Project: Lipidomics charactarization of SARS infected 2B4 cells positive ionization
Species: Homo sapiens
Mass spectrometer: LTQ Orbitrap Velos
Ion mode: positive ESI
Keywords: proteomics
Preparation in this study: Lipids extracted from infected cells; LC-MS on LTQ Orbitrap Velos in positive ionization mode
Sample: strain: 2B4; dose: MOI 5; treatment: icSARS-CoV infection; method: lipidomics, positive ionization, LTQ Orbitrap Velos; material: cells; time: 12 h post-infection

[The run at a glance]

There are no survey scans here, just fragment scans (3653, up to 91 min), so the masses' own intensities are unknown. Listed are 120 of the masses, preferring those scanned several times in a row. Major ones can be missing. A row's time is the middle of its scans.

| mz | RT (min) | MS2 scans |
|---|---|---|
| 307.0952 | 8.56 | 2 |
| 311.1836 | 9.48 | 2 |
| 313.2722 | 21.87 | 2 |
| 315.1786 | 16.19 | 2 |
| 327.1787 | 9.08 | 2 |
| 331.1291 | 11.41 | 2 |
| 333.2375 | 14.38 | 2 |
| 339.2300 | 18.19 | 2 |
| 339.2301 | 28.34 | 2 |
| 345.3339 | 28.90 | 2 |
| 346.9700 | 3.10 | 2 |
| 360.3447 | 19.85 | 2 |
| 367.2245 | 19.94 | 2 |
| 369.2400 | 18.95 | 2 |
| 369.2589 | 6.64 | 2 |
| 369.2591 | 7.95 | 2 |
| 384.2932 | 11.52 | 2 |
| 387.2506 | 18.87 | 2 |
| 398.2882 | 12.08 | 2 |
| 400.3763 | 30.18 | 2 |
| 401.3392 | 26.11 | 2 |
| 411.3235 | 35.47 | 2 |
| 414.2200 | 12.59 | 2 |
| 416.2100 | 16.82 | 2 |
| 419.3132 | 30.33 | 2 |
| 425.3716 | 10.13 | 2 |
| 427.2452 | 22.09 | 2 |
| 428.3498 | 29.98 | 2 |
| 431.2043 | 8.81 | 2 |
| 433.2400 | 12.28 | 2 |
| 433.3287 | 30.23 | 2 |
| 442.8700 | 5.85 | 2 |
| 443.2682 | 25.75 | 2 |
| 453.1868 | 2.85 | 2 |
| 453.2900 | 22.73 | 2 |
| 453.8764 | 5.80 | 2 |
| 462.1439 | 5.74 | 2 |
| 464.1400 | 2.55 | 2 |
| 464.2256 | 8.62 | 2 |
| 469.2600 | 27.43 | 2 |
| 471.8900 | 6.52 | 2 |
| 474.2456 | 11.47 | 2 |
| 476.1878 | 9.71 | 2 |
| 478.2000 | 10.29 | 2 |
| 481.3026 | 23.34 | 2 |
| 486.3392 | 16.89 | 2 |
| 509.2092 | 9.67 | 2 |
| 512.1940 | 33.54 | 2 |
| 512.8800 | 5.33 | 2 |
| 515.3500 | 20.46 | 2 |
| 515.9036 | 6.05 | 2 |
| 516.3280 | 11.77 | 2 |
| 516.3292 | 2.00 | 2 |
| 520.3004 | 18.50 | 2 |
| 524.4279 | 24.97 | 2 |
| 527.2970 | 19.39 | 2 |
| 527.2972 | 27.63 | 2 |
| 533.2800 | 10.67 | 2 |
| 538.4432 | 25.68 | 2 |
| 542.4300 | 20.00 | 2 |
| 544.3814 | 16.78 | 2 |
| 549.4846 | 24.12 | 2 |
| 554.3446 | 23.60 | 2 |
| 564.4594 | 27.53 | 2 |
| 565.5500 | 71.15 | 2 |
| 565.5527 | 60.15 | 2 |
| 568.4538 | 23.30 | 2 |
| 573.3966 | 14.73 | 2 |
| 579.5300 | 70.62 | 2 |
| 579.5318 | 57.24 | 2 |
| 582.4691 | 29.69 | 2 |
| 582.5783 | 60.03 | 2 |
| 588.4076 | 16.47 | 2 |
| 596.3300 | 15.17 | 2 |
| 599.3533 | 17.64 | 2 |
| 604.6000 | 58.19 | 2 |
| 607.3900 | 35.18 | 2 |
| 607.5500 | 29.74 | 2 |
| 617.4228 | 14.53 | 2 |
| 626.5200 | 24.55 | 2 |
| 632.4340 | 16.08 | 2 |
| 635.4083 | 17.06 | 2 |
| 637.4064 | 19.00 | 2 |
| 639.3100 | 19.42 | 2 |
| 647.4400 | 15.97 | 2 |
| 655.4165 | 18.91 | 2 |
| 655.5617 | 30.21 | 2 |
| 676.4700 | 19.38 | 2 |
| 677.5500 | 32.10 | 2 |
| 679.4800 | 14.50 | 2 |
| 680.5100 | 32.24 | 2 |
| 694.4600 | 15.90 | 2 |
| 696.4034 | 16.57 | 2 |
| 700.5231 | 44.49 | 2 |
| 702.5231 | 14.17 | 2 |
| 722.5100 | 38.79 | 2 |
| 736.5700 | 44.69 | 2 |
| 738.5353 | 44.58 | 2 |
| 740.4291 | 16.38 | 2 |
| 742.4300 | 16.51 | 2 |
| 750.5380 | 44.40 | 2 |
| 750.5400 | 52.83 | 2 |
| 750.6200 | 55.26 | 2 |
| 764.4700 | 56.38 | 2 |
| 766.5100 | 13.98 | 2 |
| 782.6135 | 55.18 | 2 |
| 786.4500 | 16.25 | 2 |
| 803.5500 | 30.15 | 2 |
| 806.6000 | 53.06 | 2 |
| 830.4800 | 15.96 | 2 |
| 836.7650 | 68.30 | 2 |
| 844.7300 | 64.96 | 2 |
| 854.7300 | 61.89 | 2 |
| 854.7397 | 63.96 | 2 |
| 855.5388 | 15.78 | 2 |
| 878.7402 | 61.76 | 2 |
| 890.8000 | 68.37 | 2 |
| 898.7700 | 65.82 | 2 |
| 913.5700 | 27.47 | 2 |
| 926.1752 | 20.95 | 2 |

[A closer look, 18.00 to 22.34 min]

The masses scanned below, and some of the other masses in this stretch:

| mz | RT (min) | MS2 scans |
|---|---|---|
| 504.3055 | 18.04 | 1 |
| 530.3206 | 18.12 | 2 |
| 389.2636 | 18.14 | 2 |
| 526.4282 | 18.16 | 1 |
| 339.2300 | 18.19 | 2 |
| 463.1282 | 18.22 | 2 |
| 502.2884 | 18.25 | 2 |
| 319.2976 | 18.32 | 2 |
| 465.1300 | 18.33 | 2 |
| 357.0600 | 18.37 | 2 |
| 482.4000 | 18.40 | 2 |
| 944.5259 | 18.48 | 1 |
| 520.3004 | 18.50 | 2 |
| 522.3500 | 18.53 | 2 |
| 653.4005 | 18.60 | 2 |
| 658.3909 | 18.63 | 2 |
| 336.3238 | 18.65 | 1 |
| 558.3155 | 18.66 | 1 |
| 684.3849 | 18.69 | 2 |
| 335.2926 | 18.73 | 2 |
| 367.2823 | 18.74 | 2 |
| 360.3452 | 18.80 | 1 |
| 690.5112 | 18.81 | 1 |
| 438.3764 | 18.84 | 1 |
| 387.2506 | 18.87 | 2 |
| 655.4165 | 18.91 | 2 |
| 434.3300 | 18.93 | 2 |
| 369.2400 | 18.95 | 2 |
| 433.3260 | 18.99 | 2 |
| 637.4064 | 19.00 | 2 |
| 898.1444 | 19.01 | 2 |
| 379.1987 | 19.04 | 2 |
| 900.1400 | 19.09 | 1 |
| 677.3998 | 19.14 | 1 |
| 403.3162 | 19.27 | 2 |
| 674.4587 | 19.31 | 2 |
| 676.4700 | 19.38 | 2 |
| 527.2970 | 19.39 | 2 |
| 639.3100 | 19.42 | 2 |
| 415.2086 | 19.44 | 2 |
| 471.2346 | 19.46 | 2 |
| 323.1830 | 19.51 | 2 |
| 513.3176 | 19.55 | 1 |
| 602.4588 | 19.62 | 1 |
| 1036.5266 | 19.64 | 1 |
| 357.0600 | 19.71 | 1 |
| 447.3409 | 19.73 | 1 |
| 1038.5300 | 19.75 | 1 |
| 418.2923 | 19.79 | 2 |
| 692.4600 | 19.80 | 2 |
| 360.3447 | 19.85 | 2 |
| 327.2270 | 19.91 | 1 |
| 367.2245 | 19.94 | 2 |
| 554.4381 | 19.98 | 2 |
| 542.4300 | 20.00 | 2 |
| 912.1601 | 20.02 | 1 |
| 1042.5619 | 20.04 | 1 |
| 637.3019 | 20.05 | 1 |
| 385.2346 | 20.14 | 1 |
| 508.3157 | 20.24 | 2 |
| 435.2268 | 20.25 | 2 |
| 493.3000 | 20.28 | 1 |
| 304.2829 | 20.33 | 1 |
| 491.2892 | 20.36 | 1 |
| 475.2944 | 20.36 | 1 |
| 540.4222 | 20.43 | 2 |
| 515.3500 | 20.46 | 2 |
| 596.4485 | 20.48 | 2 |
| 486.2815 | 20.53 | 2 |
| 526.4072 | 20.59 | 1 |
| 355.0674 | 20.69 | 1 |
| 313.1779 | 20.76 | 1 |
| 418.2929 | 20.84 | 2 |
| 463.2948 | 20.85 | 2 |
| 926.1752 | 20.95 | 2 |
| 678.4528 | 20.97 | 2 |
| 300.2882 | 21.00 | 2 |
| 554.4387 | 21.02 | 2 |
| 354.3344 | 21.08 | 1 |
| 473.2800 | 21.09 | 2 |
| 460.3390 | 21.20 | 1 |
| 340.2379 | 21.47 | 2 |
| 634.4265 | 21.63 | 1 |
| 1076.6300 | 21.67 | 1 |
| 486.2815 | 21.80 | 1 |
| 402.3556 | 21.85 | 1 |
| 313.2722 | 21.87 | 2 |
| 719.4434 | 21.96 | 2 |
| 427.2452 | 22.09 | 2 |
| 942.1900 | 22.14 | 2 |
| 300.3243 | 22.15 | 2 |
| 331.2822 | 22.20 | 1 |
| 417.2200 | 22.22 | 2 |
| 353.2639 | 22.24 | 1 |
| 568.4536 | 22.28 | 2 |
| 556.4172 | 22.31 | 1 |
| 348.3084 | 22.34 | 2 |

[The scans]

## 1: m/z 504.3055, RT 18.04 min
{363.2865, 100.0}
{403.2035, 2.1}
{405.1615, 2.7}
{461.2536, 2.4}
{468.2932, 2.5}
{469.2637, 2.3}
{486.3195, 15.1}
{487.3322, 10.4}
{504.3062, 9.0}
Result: Lipid: LPE 20:3 (C25H46NO7P, [M+H]+).
Peak formulas, by exact mass: 504.3062 = C25H47NO7P+ (precursor); 363.2865 = C23H39O3+ (loss of C2H8NO4P)

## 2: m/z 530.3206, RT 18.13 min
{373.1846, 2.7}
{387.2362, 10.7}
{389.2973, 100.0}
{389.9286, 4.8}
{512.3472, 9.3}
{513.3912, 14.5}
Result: Best ion formula, uncertain: C27H49NO7P+.

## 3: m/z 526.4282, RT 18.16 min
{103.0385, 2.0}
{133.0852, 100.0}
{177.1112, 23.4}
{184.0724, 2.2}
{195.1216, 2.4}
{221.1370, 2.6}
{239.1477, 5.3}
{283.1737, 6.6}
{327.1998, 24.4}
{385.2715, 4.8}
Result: Likely formula C27H56O8 ([M+NH4]+, ion C27H60NO8+). (p = 0.98). Class: Organooxygen compounds.
Structure candidates for C27H56O8 [M+NH4]+, most likely first: 0.17 CCCCCCCCCCCCCOCCOCCOCCOCCOCCOCCOCCO; 0.09 CCCCCCCCCCCC(C)OCCOCCOCCOCCOCCOCCOCCO (in silico); 0.74 something else
Peak formulas, by exact mass: 327.1998 = C14H31O8+ (loss of C13H29N); 283.1737 = C12H27O7+; 239.1477 = C10H23O6+

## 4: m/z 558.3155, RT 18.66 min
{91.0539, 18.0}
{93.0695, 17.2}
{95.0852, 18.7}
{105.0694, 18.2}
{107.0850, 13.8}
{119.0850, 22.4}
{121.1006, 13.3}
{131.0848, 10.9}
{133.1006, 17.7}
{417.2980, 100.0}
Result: Composition C28H49NO8P+; not identified further. (p = 1.00). Class: Glycerophospholipids.
Peak formulas, by exact mass: 417.2980 = C26H41O4+ (loss of C2H8NO4P); 133.1006 = C10H13+; 131.0848 = C10H11+; 121.1006 = C9H13+; 119.0850 = C9H11+; 107.0850 = C8H11+; 105.0694 = C8H9+; 95.0852 = C7H11+; 93.0695 = C7H9+; 91.0539 = C7H7+

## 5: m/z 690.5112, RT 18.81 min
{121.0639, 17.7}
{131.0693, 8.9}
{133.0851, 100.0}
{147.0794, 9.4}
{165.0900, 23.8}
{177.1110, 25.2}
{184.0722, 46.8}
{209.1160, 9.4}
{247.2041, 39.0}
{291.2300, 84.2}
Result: Low-mass fragments fit 133.0851 C6H13O3+, 121.0639 C8H9O+. Possible markers: 133.0851 (polyethylene glycol unit). No confident formula. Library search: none.

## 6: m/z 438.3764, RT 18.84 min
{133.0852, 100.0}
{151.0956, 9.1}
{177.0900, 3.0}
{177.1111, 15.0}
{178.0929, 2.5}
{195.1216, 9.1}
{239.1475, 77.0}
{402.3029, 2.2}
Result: Likely formula C23H48O6 ([M+NH4]+, ion C23H52NO6+). (p = 0.92). Class: Organooxygen compounds.
Structure candidates for C23H48O6 [M+NH4]+, most likely first: 0.13 2-[2-[2-[2-(2-tridecoxyethoxy)ethoxy]ethoxy]ethoxy]ethanol, CCCCCCCCCCCCCOCCOCCOCCOCCOCCO; 0.12 CCCCCCCCCCCC(C)OCCOCCOCCOCCOCCO (in silico); 0.75 something else
Peak formulas, by exact mass: 239.1475 = C10H23O6+ (loss of C13H29N); 195.1216 = C8H19O5+; 151.0956 = C6H15O4+

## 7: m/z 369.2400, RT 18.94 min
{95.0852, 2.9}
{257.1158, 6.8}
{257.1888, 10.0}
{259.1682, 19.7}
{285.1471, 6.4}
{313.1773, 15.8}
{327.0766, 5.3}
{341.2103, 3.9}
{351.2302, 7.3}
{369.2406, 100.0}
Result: Composition C24H33O3+; not identified further. (p = 0.95).
Peak formulas, by exact mass: 369.2406 = C24H33O3+ (precursor); 351.2302 = C24H31O2+ (loss of H2O); 341.2103 = C22H29O3+ (loss of C2H4); 313.1773 = C20H25O3+ (loss of C4H8); 285.1471 = C18H21O3+ (loss of C6H12); 259.1682 = C17H23O2+ (loss of C7H10O); 257.1888 = C18H25O+ (loss of C6H8O2); 257.1158 = C16H17O3+ (loss of C8H16); 95.0852 = C7H11+

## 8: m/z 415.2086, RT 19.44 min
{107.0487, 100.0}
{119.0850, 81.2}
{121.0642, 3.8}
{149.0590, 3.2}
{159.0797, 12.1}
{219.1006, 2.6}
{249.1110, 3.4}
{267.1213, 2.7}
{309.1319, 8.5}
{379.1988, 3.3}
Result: Composition C24H31O6+; not identified further. (p = 0.99).
Peak formulas, by exact mass: 309.1319 = C16H21O6+ (loss of C8H10); 159.0797 = C11H11O+; 119.0850 = C9H11+; 107.0487 = C7H7O+

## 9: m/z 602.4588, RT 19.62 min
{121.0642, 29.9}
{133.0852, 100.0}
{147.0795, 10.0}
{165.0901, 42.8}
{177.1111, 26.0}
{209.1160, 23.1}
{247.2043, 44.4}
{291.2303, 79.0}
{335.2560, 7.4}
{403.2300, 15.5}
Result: Likely formula C33H60O8 ([M+NH4]+, ion C33H64NO8+). (p = 0.94). Class: Phenol ethers.
Peak formulas, by exact mass: 403.2300 = C20H35O8+ (loss of C13H29N); 291.2303 = C19H31O2+; 247.2043 = C17H27O+; 209.1160 = C12H17O3+; 165.0901 = C10H13O2+; 147.0795 = C10H11O+; 121.0642 = C8H9O+

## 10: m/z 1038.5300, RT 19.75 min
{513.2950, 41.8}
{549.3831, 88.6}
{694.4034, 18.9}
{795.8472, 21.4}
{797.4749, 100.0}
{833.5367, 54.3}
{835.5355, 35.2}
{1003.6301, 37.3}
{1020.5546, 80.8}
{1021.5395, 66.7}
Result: Best ion formula, uncertain: C49H82NO22+. The selected precursor is its M+2 isotope peak.

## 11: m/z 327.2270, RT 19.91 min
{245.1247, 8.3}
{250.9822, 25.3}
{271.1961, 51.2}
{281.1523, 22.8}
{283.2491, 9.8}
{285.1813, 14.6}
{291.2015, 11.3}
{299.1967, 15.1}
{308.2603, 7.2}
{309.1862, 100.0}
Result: Losses from the precursor: C2H4 to 299.1967, C3H6 to 285.1813. No confident formula. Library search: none.

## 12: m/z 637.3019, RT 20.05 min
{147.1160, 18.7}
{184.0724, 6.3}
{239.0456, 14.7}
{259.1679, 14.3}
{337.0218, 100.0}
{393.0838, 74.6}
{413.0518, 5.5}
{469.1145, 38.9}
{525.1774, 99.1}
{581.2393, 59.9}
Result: Likely formula C33H50O8P2 ([M+H]+, ion C33H51O8P2+). (p = 0.75).
Structure candidates for C33H50O8P2 [M+H]+, most likely first: 0.57 CC(C)(C)c1ccc(OP2(=O)OCC3(CO2)COP(=O)(Oc2ccc(C(C)(C)C)cc2C(C)(C)C)OC3)c(C(C)(C)C)c1; 0.43 something else
Peak formulas, by exact mass: 581.2393 = C29H43O8P2+ (loss of C4H8); 525.1774 = C25H35O8P2+ (loss of C8H16); 469.1145 = C21H27O8P2+ (loss of C12H24); 413.0518 = C17H19O8P2+; 393.0838 = C15H23O8P2+; 337.0218 = C11H15O8P2+; 259.1679 = C17H23O2+; 239.0456 = C11H12O4P+; 147.1160 = C11H15+

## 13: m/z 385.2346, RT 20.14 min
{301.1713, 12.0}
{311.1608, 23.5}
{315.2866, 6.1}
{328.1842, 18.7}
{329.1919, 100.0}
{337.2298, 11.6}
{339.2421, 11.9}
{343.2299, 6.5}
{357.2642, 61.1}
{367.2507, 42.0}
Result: Composition C24H33O4+; not identified further. This scan alone may not settle the call. Much of the strong signal is not assigned to this ion.

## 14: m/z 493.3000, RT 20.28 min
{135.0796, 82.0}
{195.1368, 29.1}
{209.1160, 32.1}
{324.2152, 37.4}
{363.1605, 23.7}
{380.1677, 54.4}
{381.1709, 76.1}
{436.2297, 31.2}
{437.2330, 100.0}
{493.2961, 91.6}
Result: Low-mass fragments fit 135.0796 C9H11O+. No confident formula. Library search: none.

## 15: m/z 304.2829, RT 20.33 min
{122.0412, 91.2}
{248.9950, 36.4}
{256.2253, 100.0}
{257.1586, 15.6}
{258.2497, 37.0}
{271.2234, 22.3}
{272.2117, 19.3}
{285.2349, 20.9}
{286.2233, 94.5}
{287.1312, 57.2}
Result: Composition C17H38NO3+; not identified further. Much of the strong signal is not assigned to this ion.

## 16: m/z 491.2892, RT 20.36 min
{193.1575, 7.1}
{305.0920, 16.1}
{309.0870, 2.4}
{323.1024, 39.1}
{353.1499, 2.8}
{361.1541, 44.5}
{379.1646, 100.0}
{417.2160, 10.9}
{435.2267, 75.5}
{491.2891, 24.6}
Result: Likely formula C28H43O5P ([M+H]+, ion C28H44O5P+). (p = 0.85).
Peak formulas, by exact mass: 491.2891 = C28H44O5P+ (precursor); 435.2267 = C24H36O5P+ (loss of C4H8); 417.2160 = C24H34O4P+ (loss of C4H10O); 379.1646 = C20H28O5P+ (loss of C8H16); 361.1541 = C20H26O4P+ (loss of C8H18O); 323.1024 = C16H20O5P+ (loss of C12H24); 305.0920 = C16H18O4P+ (loss of C12H26O); 193.1575 = C13H21O+

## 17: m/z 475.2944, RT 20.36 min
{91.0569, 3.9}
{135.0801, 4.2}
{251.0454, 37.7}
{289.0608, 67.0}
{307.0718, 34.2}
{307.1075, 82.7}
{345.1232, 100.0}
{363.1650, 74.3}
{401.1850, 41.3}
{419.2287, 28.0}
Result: Composition C28H44O4P+; not identified further. This scan alone may not settle the call. Much of the strong signal is not assigned to this ion.

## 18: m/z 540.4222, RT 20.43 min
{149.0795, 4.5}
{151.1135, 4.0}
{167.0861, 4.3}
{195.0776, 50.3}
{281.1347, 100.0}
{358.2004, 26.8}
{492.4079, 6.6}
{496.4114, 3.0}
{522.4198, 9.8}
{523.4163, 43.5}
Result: Best ion formula, uncertain: C31H58NO6+. This scan alone may not settle the call.

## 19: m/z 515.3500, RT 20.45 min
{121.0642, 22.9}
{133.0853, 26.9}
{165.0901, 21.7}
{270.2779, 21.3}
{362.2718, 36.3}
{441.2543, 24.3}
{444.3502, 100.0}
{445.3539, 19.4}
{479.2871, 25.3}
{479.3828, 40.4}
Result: Low-mass fragments fit 133.0853 C6H13O3+, 121.0642 C8H9O+. Possible markers: 133.0853 (polyethylene glycol unit). No confident formula. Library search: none.

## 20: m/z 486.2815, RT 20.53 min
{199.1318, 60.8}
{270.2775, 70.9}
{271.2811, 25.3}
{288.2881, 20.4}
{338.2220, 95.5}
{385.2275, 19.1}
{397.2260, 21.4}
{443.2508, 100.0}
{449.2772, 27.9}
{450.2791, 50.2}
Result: Best ion formula, uncertain: C28H40NO6+. This scan alone may not settle the call.

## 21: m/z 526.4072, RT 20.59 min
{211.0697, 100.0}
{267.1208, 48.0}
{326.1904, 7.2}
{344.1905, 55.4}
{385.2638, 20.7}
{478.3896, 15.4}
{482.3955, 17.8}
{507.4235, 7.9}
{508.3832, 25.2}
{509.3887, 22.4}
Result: Best ion formula, uncertain: C30H56NO6+. This scan alone may not settle the call.

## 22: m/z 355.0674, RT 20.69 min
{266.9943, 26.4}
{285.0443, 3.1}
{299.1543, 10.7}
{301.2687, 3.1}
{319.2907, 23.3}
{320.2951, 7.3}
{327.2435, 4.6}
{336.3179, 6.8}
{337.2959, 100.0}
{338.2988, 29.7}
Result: Likely siloxane background ion. This scan alone may not settle the call. (p = 0.93)

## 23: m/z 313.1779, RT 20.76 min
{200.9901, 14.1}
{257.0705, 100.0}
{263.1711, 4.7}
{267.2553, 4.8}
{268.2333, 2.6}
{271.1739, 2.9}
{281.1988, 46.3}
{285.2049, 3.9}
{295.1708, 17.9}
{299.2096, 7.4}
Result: Best ion formula, uncertain: C20H25O3+. This scan alone may not settle the call. Much of the strong signal is not assigned to this ion.

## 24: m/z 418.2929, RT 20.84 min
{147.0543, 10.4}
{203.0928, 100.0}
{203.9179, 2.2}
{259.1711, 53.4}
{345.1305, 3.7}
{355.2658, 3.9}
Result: Composition C25H40NO4+; not identified further. This scan alone may not settle the call. (p = 0.91).
Peak formulas, by exact mass: 203.0928 = C12H13NO2+•

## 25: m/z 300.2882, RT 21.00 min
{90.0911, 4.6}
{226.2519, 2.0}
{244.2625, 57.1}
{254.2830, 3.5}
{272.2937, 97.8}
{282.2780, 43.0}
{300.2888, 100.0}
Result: Likely formula C18H37NO2 ([M+H]+, ion C18H38NO2+). (p = 0.99).
Peak formulas, by exact mass: 300.2888 = C18H38NO2+ (precursor); 282.2780 = C18H36NO+ (loss of H2O); 272.2937 = C17H38NO+ (loss of CO); 244.2625 = C15H34NO+ (loss of C3H4O); 90.0911 = C4H12NO+

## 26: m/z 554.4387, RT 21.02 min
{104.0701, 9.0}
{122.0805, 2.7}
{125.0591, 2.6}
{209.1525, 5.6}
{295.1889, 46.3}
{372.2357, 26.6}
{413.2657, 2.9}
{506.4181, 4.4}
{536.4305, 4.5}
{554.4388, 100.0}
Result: Composition C32H60NO6+; not identified further. (p = 0.92).
Peak formulas, by exact mass: 554.4388 = C32H60NO6+ (precursor); 536.4305 = C32H58NO5+ (loss of H2O); 506.4181 = C31H56NO4+ (loss of CH4O2); 372.2357 = C19H34NO6+ (loss of C13H26); 295.1889 = C17H27O4+; 209.1525 = C13H21O2+; 125.0591 = C7H9O2+; 122.0805 = C4H12NO3+; 104.0701 = C4H10NO2+

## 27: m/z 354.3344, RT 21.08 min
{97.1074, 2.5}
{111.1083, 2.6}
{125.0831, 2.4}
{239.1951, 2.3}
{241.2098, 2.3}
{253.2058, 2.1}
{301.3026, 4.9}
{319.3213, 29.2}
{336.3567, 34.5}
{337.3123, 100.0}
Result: Best ion formula, uncertain: C22H44NO2+.

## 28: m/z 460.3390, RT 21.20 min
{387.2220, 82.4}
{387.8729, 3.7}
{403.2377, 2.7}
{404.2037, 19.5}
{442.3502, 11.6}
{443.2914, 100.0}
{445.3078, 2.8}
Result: Best ion formula, uncertain: C28H46NO4+. This scan alone may not settle the call. Much of the strong signal is not assigned to this ion.

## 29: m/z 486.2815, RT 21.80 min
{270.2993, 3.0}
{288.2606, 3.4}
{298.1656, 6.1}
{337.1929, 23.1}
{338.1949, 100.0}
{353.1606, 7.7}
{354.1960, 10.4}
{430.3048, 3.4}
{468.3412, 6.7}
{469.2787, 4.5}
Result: Tentative formulas, best first: C28H40NO6+ 0.47. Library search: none.

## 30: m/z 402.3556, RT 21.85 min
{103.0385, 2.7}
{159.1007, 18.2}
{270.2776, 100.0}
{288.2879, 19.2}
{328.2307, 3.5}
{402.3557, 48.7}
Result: Best ion formula, uncertain: C23H48NO4+. (p = 0.72).
Peak formulas, by exact mass: 402.3557 = C23H48NO4+ (precursor); 288.2879 = C17H38NO2+ (loss of C6H10O2); 270.2776 = C17H36NO+ (loss of C6H12O3); 159.1007 = C8H15O3+

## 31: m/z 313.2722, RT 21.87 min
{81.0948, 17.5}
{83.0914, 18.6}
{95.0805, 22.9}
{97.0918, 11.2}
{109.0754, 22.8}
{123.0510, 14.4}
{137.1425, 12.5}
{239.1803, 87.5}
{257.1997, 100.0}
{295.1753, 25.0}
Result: Composition C19H37O3+; not identified further. This scan alone may not settle the call. Much of the strong signal is not assigned to this ion.

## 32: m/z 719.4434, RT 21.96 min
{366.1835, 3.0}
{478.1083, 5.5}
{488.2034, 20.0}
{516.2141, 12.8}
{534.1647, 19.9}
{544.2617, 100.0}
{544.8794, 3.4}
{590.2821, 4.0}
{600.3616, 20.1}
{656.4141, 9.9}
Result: Tentative formulas, best first: C39H63N2O10+ 0.15. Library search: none.

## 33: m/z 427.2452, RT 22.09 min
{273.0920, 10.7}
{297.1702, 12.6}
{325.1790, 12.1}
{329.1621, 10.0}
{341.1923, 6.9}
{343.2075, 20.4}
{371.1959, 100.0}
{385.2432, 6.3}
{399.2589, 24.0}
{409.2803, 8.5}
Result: Composition C26H35O5+; not identified further. This scan alone may not settle the call. Much of the strong signal is not assigned to this ion.

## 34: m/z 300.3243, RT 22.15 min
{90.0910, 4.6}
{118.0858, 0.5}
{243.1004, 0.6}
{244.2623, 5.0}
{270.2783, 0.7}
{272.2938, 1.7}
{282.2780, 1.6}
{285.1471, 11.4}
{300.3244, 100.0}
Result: Composition C19H42NO+; not identified further.

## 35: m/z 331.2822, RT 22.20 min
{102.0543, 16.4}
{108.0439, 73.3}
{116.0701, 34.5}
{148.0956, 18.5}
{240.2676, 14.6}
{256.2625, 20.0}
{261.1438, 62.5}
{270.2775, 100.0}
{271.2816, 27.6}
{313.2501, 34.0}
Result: Best ion formula, uncertain: C19H39O4+. This scan alone may not settle the call.

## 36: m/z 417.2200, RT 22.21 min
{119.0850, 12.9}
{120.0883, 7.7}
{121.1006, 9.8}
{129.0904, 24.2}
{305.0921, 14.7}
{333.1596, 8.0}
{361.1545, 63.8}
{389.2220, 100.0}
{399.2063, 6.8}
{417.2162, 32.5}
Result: Low-mass fragments fit 129.0904 C7H13O2+, 121.1006 C9H13+, 119.0850 C9H11+. No confident formula. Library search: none.

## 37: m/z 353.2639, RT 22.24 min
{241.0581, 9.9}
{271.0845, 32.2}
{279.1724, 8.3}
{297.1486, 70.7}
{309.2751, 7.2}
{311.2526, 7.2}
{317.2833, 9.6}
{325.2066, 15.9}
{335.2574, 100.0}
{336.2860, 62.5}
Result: Composition C19H38NaO4+; not identified further. This ion alone may not settle the call.

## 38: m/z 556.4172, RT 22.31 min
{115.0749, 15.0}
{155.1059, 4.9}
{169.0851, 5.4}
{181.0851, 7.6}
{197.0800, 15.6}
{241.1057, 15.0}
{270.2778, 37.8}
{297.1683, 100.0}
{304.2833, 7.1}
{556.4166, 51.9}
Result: Best ion formula, uncertain: C31H58NO7+. (p = 0.64).
Peak formulas, by exact mass: 556.4166 = C31H58NO7+ (precursor); 304.2833 = C17H38NO3+; 297.1683 = C16H25O5+; 270.2778 = C17H36NO+; 241.1057 = C12H17O5+; 197.0800 = C10H13O4+; 181.0851 = C10H13O3+; 169.0851 = C9H13O3+; 155.1059 = C9H15O2+; 115.0749 = C6H11O2+

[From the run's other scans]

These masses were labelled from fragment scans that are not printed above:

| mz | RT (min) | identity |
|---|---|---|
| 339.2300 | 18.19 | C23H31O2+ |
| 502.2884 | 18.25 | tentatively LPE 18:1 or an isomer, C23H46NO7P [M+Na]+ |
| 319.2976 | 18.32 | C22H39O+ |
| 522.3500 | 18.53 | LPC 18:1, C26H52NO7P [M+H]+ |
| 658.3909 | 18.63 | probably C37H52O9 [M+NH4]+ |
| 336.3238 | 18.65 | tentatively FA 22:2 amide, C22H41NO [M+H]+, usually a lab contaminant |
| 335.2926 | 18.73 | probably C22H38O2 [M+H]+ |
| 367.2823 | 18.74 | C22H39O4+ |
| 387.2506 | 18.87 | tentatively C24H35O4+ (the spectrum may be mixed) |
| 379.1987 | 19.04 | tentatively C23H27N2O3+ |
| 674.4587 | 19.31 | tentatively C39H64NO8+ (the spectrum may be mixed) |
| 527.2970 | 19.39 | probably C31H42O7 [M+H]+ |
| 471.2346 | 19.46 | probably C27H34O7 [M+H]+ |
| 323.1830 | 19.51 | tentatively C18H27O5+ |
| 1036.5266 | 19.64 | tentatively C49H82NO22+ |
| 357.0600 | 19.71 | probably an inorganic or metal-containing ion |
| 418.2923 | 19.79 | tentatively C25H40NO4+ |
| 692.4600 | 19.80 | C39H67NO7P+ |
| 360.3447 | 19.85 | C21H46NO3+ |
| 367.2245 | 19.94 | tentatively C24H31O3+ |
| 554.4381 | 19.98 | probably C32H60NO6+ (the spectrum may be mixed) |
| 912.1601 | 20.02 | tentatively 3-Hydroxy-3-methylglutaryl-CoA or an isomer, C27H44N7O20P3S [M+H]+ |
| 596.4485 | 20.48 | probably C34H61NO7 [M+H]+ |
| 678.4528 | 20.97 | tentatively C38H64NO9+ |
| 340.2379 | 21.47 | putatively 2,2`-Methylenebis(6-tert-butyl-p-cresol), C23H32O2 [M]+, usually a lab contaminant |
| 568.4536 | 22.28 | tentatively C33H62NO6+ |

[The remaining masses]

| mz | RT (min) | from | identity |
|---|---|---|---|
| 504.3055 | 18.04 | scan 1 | LPE 20:3, C25H46NO7P [M+H]+ |
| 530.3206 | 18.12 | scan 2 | tentatively C27H49NO7P+ |
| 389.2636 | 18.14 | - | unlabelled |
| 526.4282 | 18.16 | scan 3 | probably C27H56O8 [M+NH4]+ |
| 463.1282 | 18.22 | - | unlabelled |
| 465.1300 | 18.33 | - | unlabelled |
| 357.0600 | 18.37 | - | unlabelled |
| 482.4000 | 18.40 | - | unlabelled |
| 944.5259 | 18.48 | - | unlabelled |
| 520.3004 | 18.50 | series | likely an ethoxylated polymer, one of a series with steps of C2H4O |
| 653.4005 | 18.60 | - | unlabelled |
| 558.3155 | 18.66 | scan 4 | C28H49NO8P+ |
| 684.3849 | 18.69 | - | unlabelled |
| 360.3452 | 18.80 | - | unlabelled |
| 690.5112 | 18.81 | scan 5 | unlabelled |
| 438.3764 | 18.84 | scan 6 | probably C23H48O6 [M+NH4]+ |
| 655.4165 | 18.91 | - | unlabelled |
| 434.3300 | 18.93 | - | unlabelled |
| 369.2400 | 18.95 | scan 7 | C24H33O3+ |
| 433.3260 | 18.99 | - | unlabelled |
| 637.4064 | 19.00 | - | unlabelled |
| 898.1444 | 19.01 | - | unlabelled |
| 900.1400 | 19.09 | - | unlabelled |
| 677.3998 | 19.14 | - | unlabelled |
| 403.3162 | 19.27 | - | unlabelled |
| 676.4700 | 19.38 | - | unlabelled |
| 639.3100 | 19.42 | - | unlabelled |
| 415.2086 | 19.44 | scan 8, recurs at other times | C24H31O6+ (perhaps background, or a peak's tail) |
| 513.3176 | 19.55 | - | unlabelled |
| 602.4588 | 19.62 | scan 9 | probably C33H60O8 [M+NH4]+ |
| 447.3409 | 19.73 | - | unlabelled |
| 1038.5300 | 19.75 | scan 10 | perhaps an isotope peak of C49H82NO22+ |
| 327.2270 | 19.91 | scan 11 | unlabelled |
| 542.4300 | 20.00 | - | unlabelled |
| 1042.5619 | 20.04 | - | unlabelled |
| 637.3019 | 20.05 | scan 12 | probably C33H50O8P2 [M+H]+ |
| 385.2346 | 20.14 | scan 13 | probably C24H33O4+ (the spectrum may be mixed) |
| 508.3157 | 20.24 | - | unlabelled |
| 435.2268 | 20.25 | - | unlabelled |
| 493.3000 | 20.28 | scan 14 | unlabelled |
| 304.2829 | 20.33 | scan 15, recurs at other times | probably C17H38NO3+ (the spectrum may be mixed) (perhaps background, or a peak's tail) |
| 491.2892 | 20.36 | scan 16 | probably C28H43O5P [M+H]+ |
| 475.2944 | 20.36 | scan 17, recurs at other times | probably C28H44O4P+ (the spectrum may be mixed) (perhaps background, or a peak's tail) |
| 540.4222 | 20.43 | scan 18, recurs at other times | tentatively C31H58NO6+ (perhaps background, or a peak's tail) |
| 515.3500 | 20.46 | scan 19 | unlabelled |
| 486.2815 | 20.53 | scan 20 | tentatively C28H40NO6+ |
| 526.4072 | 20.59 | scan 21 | tentatively C30H56NO6+ |
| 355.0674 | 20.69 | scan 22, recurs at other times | probably a siloxane background ion (perhaps background, or a peak's tail) |
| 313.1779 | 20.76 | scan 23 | tentatively C20H25O3+ (the spectrum may be mixed) |
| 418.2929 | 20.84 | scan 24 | probably C25H40NO4+ |
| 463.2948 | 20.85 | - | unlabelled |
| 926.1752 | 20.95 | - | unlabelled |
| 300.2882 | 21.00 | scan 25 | probably C18H37NO2 [M+H]+ |
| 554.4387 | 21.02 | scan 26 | C32H60NO6+ |
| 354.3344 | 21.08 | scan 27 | tentatively C22H44NO2+ |
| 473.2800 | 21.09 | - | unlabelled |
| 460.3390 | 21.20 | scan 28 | tentatively C28H46NO4+ (the spectrum may be mixed) |
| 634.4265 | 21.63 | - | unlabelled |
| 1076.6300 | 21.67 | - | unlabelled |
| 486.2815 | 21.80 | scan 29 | unlabelled |
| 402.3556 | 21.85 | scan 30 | tentatively C23H48NO4+ |
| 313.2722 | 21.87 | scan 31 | probably C19H37O3+ (the spectrum may be mixed) |
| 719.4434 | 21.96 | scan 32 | unlabelled |
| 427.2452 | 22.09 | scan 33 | probably C26H35O5+ (the spectrum may be mixed) |
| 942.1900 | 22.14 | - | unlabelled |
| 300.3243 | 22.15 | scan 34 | probably C19H42NO+ |
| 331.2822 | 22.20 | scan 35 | tentatively C19H39O4+ |
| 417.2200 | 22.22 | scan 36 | unlabelled |
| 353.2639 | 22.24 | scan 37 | probably C19H38NaO4+ |
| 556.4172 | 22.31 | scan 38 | tentatively C31H58NO7+ |
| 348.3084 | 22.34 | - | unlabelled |